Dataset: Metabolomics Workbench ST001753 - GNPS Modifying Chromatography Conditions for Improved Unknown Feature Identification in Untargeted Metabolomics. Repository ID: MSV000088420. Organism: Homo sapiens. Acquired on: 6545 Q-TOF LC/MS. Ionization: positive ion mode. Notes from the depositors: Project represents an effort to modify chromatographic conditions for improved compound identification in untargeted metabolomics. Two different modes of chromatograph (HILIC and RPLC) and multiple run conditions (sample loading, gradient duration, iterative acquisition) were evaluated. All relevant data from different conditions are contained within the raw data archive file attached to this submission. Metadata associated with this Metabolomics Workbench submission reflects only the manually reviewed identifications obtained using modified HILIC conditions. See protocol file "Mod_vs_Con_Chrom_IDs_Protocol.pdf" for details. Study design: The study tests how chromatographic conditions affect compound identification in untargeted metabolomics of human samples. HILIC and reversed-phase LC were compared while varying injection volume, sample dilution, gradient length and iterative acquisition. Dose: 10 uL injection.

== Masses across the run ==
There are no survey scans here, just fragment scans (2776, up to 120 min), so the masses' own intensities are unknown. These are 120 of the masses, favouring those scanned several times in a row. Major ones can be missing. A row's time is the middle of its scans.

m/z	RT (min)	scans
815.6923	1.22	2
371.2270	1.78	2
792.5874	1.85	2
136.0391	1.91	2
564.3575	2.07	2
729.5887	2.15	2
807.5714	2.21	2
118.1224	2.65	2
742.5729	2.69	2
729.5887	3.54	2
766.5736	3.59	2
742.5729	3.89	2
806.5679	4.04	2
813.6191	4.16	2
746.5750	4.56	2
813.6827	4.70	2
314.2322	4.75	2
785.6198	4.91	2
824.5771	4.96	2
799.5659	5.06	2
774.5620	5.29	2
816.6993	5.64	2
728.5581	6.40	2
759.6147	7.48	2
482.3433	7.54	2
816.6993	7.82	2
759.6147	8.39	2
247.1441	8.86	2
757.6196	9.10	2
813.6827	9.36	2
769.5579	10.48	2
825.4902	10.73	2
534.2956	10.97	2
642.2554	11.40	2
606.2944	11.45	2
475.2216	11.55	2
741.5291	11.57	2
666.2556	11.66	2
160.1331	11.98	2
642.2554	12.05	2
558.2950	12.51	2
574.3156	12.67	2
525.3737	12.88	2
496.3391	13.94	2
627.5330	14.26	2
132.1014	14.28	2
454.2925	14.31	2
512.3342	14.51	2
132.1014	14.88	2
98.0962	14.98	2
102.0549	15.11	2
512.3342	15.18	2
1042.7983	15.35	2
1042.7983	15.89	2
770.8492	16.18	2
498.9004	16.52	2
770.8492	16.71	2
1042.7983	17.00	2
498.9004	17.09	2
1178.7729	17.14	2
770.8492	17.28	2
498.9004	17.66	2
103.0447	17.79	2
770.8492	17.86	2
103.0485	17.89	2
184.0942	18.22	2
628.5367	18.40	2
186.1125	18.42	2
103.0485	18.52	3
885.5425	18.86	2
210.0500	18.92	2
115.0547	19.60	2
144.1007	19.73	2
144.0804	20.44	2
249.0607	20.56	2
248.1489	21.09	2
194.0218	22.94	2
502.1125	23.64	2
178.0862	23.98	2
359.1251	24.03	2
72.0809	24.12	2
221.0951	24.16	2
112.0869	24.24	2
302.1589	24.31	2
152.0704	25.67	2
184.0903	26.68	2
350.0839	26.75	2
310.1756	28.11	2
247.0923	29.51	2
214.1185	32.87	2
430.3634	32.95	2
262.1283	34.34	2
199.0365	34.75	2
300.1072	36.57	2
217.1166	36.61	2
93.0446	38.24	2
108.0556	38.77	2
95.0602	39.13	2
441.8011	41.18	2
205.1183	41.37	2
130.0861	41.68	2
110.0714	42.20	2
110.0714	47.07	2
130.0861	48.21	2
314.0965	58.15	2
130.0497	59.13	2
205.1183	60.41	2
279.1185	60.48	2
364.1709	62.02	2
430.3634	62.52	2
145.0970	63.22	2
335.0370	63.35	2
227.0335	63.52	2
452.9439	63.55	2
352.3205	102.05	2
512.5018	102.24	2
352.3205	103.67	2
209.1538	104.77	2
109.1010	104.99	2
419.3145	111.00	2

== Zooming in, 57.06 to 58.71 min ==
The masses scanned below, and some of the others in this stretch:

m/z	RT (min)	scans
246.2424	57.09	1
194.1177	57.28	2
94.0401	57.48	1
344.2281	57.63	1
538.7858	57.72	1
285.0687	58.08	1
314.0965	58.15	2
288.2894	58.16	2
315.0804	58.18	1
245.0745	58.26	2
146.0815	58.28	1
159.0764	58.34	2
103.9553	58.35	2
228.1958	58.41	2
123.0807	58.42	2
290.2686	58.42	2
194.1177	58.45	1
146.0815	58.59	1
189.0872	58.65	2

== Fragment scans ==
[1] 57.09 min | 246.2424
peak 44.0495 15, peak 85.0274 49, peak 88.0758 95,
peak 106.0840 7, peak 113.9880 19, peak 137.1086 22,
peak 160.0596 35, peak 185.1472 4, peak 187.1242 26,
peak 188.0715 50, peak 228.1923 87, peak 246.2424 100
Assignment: Composition C14H32NO2+; not identified further.

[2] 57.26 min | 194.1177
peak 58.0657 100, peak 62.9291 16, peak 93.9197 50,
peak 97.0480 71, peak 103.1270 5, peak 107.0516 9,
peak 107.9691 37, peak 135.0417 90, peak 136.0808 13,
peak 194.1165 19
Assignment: Likely formula C11H15NO2 ([M+H]+, ion C11H16NO2+). Some main peaks are unassigned, so the spectrum may be mixed.

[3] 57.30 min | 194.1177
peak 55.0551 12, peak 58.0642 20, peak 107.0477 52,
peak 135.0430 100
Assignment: Likely formula C11H15NO2 ([M+H]+, ion C11H16NO2+). This scan alone may not settle the call. Estimated probability 0.87.
Ranked candidates for C11H15NO2 [M+H]+:
  Butyl 4-aminobenzoate, CCCCOC(=O)c1ccc(N)cc1: 28%
  1,3-Benzodioxolylbutanamine, CCC(N)Cc1ccc2c(c1)OCO2: 3%
  something else: 69%
Peak formulas, by exact mass:
  135.0430: C8H7O2+ (loss of C3H9N)
  58.0642: C3H8N+ (loss of C8H8O2)
  55.0551: C4H7+ (loss of C7H9NO2)

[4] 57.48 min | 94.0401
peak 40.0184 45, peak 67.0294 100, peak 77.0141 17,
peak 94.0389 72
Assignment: Likely formula C4H3N3 ([M+H]+, ion C4H4N3+). Estimated probability 0.98.
Ranked candidates for C4H3N3 [M+H]+:
  2-(aminomethylidene)propanedinitrile, N#CC(C#N)=CN: 25%
  2-cyanoethanimidoyl cyanide, N#CCC(=N)C#N: 9%
  2-(cyanomethylideneamino)acetonitrile, N#CC=NCC#N: 9%
  something else: 57%
Peak formulas, by exact mass:
  94.0389: C4H4N3+ precursor
  77.0141: C4HN2+ (loss of NH3)
  67.0294: C3H3N2+ (loss of HCN)
  40.0184: C2H2N+ (loss of C2H2N2)

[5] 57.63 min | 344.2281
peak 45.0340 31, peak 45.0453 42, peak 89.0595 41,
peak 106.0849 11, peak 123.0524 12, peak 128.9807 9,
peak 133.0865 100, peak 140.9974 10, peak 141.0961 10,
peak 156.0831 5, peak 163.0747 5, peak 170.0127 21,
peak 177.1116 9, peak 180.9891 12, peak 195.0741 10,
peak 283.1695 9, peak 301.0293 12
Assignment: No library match. No confident formula. Fragments with one fitting formula: 89.0595 C4H9O2+, 45.0340 C2H5O+.

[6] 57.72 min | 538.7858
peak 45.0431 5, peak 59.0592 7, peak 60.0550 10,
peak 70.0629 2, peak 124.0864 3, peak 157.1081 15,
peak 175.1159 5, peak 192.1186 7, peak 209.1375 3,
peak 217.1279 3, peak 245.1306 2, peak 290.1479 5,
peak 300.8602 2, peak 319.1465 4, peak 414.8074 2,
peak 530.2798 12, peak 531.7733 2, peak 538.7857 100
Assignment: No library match. No confident formula. Fragments with one fitting formula: 157.1081 C6H13N4O+, 124.0864 C6H10N3+.

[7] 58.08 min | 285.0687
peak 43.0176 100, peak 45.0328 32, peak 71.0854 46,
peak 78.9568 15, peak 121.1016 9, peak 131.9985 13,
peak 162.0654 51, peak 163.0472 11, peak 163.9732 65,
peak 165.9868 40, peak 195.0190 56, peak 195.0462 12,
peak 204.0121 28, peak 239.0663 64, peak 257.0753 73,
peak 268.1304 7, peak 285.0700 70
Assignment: Tentatively ryuvidine, Cc1ccc(NC2=CC(=O)c3sc(C)nc3C2=O)cc1 (C15H12N2O2S, [M+H]+).

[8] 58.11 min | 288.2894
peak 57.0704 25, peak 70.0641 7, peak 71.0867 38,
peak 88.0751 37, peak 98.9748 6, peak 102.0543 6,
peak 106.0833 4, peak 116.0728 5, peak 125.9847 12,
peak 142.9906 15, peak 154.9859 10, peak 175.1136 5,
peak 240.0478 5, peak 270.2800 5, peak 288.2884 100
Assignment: Likely formula C17H37NO2 ([M+H]+, ion C17H38NO2+).

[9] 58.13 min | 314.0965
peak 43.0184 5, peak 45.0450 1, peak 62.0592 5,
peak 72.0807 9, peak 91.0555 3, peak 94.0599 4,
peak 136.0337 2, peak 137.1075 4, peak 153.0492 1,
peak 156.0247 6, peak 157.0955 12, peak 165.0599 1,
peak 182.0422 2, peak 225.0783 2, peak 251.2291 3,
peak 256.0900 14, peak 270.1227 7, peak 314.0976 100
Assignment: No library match. No confident formula. Fragments with one fitting formula: 72.0807 C4H10N+, 43.0184 C2H3O+.

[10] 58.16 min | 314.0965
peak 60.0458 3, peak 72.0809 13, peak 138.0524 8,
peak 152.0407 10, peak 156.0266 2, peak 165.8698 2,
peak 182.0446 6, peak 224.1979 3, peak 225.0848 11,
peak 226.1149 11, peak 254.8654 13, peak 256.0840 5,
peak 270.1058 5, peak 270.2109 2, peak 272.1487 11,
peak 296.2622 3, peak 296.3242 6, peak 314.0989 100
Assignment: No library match. No confident formula. Neutral losses: CO2 to 270.1058. Fragments with one fitting formula: 72.0809 C4H10N+.

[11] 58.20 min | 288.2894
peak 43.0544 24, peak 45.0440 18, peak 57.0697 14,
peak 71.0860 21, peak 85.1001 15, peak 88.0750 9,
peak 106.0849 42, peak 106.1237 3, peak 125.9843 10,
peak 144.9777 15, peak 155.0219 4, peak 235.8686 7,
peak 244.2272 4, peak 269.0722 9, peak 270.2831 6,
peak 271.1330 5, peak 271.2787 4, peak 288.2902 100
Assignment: Composition C17H38NO2+; not identified further.

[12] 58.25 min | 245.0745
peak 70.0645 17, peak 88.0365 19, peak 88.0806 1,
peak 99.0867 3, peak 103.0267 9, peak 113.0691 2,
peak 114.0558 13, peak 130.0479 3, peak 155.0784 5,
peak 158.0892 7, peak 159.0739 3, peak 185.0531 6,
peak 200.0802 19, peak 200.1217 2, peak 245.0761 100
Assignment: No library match. No confident formula. Neutral losses: C2H4O2 to 185.0531, C3H2O3 to 159.0739. Fragments with one fitting formula: 70.0645 C4H8N+.

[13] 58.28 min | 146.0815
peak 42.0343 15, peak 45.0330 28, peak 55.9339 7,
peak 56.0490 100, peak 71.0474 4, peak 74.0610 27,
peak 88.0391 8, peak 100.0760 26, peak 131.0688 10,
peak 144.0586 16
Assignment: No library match. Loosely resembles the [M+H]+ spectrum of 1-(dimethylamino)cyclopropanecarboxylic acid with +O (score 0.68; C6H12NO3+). Tentative formulas, best first: C6H12NO3+, score 0.67. The first would be C6H11NO3 as [M+H]+. Under C6H12NO3+: peaks explained: 100.0760 C5H10NO+, 88.0391 C3H6NO2+, 56.0490 C3H6N+, 45.0330 C2H5O+, 42.0343 C2H4N+. Neutral losses: CH2O2 to 100.0760.

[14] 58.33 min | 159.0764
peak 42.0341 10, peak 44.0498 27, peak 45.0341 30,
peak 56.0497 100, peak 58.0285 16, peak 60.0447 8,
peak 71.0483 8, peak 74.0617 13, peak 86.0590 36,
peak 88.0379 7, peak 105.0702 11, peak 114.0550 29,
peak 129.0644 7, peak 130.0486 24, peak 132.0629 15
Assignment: Likely formula C6H10N2O3 ([M+H]+, ion C6H11N2O3+). Estimated probability 0.82.
Peak formulas, by exact mass:
  114.0550: C5H8NO2+ (loss of CH3NO)
  86.0590: C4H8NO+ (loss of C2H3NO2)
  71.0483: C4H7O+ (loss of C2H4N2O2)
  60.0447: C2H6NO+ (loss of C4H5NO2)
  58.0285: C2H4NO+ (loss of C4H7NO2)
  56.0497: C3H6N+ (loss of C3H5NO3)
  45.0341: C2H5O+ (loss of C4H6N2O2)
  44.0498: C2H6N+ (loss of C4H5NO3)
  42.0341: C2H4N+ (loss of C4H7NO3)

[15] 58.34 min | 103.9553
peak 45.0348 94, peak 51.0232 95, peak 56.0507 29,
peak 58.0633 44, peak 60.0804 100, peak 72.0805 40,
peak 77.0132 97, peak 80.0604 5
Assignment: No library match. No confident formula.

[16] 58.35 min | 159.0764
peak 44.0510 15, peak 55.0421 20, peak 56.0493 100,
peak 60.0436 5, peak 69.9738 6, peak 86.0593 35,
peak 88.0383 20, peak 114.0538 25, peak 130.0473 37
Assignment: Likely formula C6H10N2O3 ([M+H]+, ion C6H11N2O3+). This scan alone may not settle the call. Estimated probability 0.80.
Peak formulas, by exact mass:
  88.0383: C3H6NO2+ (loss of C3H5NO)
  86.0593: C4H8NO+ (loss of C2H3NO2)
  60.0436: C2H6NO+ (loss of C4H5NO2)
  56.0493: C3H6N+ (loss of C3H5NO3)

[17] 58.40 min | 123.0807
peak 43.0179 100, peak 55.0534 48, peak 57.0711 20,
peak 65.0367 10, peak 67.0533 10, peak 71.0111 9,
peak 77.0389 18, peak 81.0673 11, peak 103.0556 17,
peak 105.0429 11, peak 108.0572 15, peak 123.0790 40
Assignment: Likely formula C8H10O ([M+H]+, ion C8H11O+). Estimated probability 0.91.
Peak formulas, by exact mass:
  123.0790: C8H11O+ precursor
  108.0572: C7H8O+•
  77.0389: C6H5+ (loss of C2H6O)
  67.0533: C5H7+ (loss of C3H4O)
  55.0534: C4H7+ (loss of C4H4O)
  43.0179: C2H3O+ (loss of C6H8)

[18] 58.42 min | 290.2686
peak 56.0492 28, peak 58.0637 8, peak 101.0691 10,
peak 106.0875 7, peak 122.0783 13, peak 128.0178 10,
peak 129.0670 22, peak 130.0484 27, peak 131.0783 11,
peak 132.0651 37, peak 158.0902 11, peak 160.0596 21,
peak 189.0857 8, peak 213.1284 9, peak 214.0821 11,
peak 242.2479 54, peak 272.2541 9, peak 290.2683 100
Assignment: Best ion formula, uncertain: C16H36NO3+.

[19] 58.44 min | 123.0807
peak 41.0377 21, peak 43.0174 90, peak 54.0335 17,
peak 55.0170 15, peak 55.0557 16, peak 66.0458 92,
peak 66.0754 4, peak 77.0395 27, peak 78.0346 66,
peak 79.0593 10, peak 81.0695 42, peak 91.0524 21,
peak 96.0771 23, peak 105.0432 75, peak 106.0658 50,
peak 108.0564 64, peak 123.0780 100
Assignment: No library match. No confident formula. Neutral losses: C2H2O to 81.0695, C2H6O to 77.0395, C5H8 to 55.0170. Fragments with one fitting formula: 81.0695 C6H9+, 54.0335 C3H4N+, 43.0174 C2H3O+.

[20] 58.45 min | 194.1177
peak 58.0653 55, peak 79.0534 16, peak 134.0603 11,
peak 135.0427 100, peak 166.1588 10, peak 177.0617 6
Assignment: Likely formula C11H15NO2 ([M+H]+, ion C11H16NO2+).

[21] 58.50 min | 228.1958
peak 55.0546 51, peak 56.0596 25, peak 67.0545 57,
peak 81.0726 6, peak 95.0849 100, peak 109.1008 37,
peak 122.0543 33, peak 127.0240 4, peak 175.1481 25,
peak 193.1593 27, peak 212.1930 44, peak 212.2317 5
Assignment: Composition C13H26NO2+; not identified further. Estimated probability 0.98.
Peak formulas, by exact mass:
  193.1593: C13H21O+ (loss of H2O + NH3)
  175.1481: C13H19+ (loss of 2 H2O + NH3)
  109.1008: C8H13+ (loss of C5H13NO2)
  95.0849: C7H11+ (loss of C6H15NO2)
  67.0545: C5H7+ (loss of C8H19NO2)
  55.0546: C4H7+ (loss of C9H19NO2)

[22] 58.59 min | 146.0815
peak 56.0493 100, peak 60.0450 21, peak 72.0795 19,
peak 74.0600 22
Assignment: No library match. Tentative formulas, best first: C6H12NO3+, score 0.16. Fragments with one fitting formula: 74.0600 C3H8NO+, 56.0493 C3H6N+.

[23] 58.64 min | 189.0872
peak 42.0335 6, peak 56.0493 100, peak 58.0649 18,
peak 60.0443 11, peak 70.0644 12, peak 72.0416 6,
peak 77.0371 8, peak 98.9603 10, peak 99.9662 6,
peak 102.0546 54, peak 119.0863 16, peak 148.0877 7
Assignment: Likely formula C7H12N2O4 ([M+H]+, ion C7H13N2O4+). Estimated probability 0.80. Likely class: Carboxylic acids and derivatives.
Ranked candidates for C7H12N2O4 [M+H]+:
  2-[3-(carboxymethyl)imidazolidin-1-yl]acetic acid, O=C(O)CN1CCN(CC(=O)O)C1: 14%
  something else: 86%
Peak formulas, by exact mass:
  102.0546: C4H8NO2+ (loss of C3H5NO2)
  70.0644: C4H8N+ (loss of C3H5NO4)
  60.0443: C2H6NO+ (loss of C5H7NO3)
  58.0649: C3H8N+ (loss of C4H5NO4)
  56.0493: C3H6N+ (loss of C4H7NO4)
  42.0335: C2H4N+ (loss of C5H9NO4)

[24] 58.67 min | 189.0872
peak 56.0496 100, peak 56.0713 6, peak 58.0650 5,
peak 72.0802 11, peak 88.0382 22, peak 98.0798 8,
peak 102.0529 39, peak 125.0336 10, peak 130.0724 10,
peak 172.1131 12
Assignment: Likely formula C7H12N2O4 ([M+H]+, ion C7H13N2O4+). Estimated probability 0.79. Likely class: Carboxylic acids and derivatives. This scan alone may not settle the call.
Ranked candidates for C7H12N2O4 [M+H]+:
  2-[3-(carboxymethyl)imidazolidin-1-yl]acetic acid, O=C(O)CN1CCN(CC(=O)O)C1: 25%
  something else: 75%
Peak formulas, by exact mass:
  125.0336: C5H5N2O2+
  88.0382: C3H6NO2+ (loss of C4H7NO2)
  72.0802: C4H10N+ (loss of C3H3NO4)
  58.0650: C3H8N+ (loss of C4H5NO4)
  56.0496: C3H6N+ (loss of C4H7NO4)

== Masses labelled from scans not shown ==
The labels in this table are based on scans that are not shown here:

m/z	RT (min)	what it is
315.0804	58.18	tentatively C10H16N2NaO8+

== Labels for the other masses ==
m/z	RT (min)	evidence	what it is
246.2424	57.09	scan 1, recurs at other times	probably C14H32NO2+ (perhaps background, or a peak's tail)
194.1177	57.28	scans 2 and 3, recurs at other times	probably C11H15NO2 [M+H]+ (the spectrum may be mixed) (perhaps background, or a peak's tail)
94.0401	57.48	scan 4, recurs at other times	probably C4H3N3 [M+H]+ (perhaps background, or a peak's tail)
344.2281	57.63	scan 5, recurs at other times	unknown (perhaps background, or a peak's tail)
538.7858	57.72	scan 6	unknown
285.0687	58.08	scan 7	tentatively ryuvidine, C15H12N2O2S [M+H]+
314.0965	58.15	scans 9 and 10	unknown
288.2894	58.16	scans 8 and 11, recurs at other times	probably C17H37NO2 [M+H]+ (perhaps background, or a peak's tail)
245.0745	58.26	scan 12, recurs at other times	unknown (perhaps background, or a peak's tail)
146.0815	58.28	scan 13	unknown
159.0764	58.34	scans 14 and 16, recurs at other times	probably C6H10N2O3 [M+H]+ (perhaps background, or a peak's tail)
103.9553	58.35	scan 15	unknown
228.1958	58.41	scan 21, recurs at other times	C13H26NO2+ (perhaps background, or a peak's tail)
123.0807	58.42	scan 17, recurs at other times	probably C8H10O [M+H]+ (perhaps background, or a peak's tail)
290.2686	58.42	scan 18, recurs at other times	tentatively C16H36NO3+ (perhaps background, or a peak's tail)
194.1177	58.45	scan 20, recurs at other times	probably C11H15NO2 [M+H]+ (perhaps background, or a peak's tail)
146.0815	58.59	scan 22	unknown
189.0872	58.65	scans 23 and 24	probably C7H12N2O4 [M+H]+